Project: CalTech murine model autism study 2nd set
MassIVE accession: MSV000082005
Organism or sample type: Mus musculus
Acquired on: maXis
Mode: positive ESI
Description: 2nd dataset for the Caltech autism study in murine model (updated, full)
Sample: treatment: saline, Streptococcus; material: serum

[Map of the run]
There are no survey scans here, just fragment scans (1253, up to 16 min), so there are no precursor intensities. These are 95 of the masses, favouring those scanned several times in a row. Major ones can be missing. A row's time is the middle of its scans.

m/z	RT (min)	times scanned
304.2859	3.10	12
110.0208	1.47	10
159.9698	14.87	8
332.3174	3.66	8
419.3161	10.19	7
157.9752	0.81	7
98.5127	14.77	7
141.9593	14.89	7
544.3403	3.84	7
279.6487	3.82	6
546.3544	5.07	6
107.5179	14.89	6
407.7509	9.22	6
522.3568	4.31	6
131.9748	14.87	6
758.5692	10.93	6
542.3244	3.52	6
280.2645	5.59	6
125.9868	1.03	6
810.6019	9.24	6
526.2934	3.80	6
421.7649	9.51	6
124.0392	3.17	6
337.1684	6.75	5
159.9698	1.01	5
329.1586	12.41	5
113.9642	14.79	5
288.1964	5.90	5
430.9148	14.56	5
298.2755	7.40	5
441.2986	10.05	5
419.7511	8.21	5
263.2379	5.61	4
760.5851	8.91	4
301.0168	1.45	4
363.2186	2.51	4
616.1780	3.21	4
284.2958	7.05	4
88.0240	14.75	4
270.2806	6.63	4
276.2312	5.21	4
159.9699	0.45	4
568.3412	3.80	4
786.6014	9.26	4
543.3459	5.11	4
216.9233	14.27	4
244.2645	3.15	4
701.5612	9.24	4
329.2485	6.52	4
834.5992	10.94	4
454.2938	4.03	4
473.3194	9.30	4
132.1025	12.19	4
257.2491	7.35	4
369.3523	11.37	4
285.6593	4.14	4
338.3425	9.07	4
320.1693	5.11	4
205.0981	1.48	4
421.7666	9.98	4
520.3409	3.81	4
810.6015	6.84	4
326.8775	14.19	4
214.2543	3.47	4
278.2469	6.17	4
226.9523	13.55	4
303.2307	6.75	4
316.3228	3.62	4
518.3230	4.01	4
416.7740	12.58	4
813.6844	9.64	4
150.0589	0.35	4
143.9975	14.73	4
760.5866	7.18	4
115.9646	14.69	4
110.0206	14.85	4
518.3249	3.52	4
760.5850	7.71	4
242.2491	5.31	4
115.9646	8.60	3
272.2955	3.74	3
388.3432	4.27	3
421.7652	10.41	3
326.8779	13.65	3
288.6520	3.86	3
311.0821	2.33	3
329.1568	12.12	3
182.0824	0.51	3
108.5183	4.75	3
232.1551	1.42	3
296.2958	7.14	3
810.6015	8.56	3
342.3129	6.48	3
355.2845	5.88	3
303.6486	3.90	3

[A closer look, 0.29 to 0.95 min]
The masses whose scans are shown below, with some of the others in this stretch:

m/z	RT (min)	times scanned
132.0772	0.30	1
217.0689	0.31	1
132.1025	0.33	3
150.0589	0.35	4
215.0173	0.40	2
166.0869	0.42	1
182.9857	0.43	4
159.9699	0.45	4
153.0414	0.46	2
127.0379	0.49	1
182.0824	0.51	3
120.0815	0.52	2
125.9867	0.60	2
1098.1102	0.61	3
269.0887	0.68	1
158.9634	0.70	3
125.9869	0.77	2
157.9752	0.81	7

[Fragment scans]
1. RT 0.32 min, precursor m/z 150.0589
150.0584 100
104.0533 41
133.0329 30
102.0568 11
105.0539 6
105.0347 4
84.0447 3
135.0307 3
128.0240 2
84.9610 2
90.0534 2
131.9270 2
[M+H]+ of C5H11NO2S, probably Methionine, CSCCC(N)C(=O)O. Estimated probability 0.85. Likely class: Carboxylic acids and derivatives. This scan alone may not settle the call.
Possible structures for C5H11NO2S [M+H]+ (probability):
  Methionine, CSCCC(N)C(=O)O 0.85
  other 0.15
Annotated peaks:
  150.0584 = precursor
  133.0329 = C5H9O2S+ (NH3 lost)
  104.0533 = C4H10NS+ (CH2O2 lost)
  84.0447 = C4H6NO+

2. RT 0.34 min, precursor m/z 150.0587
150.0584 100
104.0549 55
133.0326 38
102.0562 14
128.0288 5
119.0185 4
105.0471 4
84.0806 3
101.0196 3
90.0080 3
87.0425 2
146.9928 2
Ion formula C5H12NO2S+; adduct and structure open. This scan alone may not settle the call.

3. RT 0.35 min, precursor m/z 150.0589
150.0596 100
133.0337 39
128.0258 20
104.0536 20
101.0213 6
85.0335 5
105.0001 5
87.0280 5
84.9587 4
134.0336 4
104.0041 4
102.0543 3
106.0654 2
Ion formula C5H12NO2S+; adduct and structure open. This scan alone may not settle the call.

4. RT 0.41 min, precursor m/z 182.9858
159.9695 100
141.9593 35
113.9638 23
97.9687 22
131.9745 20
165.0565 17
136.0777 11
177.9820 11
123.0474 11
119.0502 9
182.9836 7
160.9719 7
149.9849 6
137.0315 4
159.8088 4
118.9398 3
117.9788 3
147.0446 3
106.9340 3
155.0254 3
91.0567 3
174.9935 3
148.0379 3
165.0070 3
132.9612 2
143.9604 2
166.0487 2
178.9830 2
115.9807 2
Reads as inorganic or metal-containing ion. Estimated probability 0.80.

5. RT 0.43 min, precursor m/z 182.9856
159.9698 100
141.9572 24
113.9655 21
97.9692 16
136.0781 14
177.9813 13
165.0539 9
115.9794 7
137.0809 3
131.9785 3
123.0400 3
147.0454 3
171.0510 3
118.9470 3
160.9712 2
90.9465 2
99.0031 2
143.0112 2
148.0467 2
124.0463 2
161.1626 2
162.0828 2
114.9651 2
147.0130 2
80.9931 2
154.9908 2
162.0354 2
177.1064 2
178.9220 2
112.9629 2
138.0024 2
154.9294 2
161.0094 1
Reads as inorganic or metal-containing ion. Estimated probability 0.80.

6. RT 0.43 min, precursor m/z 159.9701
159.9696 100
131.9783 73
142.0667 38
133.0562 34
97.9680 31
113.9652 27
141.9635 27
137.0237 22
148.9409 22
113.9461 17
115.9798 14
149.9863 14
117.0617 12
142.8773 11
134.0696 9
Ion formula probably C4H2NO4S+. This scan alone may not settle the call.

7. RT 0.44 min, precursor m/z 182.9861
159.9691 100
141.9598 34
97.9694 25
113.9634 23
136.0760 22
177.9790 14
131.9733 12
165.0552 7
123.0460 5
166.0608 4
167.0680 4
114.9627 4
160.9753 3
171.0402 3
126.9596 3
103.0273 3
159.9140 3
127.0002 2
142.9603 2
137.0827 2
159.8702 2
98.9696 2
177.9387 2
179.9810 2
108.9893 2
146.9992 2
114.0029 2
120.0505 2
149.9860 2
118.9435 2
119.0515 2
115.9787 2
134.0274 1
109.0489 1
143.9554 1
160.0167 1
Reads as inorganic or metal-containing ion. Estimated probability 0.80.

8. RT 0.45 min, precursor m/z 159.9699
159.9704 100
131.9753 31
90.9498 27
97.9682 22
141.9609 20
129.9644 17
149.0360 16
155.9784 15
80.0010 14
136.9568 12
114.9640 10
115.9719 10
Ion formula probably C4H2NO4S+.

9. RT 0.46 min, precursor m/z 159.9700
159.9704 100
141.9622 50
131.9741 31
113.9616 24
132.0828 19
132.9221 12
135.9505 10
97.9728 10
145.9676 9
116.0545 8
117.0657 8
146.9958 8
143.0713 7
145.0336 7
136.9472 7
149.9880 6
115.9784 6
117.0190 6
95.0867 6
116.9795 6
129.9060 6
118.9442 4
Ion formula probably C4H2NO4S+. This scan alone may not settle the call.

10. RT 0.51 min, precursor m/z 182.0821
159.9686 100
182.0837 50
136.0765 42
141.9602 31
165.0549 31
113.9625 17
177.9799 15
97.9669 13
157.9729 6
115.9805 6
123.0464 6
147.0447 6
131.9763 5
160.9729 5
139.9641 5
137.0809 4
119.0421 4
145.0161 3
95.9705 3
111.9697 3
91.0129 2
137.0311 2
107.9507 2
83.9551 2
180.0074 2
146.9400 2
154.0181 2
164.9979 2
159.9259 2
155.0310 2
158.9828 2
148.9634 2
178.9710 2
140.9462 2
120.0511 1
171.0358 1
Ion formula C9H12NO3+; adduct and structure open. Much of the strong signal is not assigned to this ion.

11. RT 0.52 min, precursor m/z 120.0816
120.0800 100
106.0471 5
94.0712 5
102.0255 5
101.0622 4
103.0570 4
Ion formula probably C8H10N+. This scan alone may not settle the call.

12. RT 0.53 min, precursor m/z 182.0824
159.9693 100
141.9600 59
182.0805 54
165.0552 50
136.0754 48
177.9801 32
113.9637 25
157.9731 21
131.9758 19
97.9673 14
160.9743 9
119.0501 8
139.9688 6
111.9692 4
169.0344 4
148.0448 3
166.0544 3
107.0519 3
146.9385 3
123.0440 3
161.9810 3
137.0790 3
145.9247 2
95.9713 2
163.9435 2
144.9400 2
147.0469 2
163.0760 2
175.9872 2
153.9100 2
Ion formula C9H12NO3+; adduct and structure open. Much of the strong signal is not assigned to this ion.

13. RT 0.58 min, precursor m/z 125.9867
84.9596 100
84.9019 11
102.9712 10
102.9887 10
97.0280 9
Reads as inorganic or metal-containing ion. This scan alone may not settle the call. Estimated probability 0.73.

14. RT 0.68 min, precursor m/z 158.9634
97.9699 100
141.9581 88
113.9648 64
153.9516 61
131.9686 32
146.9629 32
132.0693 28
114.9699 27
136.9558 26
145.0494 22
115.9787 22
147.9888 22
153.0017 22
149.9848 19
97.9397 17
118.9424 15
Reads as salt cluster ion. This scan alone may not settle the call. Estimated probability 0.58.

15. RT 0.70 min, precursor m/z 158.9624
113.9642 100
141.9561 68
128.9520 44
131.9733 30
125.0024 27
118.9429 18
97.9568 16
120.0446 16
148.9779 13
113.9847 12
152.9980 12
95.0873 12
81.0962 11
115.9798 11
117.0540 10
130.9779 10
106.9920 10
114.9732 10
Reads as salt cluster ion. This scan alone may not settle the call. Estimated probability 0.63.

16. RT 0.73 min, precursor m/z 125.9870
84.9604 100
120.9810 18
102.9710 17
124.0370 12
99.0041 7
Reads as inorganic or metal-containing ion. Estimated probability 0.80.

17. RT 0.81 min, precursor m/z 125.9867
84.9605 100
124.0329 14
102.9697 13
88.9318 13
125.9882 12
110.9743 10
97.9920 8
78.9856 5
Reads as inorganic or metal-containing ion. Estimated probability 0.80.

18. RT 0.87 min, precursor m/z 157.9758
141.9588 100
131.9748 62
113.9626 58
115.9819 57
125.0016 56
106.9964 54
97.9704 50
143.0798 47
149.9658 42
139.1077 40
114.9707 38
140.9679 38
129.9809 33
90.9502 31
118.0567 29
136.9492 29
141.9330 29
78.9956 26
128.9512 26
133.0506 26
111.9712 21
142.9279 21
Mass differences fit CO to 129.9809, HNCO to 114.9707, CH2O2 to 111.9712. No formula scored well. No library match.

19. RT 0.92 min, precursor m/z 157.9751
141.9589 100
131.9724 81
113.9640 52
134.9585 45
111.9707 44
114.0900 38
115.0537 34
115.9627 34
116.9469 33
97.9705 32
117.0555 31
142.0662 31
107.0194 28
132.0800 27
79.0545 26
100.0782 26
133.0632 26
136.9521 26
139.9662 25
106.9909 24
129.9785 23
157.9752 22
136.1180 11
Mass differences fit CH2O2 to 111.9707. No formula scored well. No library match.

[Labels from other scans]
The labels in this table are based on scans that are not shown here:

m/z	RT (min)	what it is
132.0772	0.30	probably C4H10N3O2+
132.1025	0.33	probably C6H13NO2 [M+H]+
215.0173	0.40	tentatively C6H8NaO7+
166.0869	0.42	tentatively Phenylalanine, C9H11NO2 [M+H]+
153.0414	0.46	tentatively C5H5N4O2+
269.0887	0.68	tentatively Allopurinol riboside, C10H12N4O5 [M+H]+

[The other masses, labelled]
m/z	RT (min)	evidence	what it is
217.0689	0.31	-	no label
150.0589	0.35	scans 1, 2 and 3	likely Methionine, C5H11NO2S [M+H]+
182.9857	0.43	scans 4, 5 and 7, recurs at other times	probably an inorganic or metal-containing ion (perhaps background, or a peak's tail)
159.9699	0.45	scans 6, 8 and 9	tentatively C4H2NO4S+
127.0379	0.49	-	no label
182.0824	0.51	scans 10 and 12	probably C9H12NO3+ (the spectrum may be mixed)
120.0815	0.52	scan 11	tentatively C8H10N+
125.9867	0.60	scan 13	probably an inorganic or metal-containing ion
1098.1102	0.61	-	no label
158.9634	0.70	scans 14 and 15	probably a salt cluster ion
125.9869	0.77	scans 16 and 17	probably an inorganic or metal-containing ion
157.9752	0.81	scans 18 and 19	no label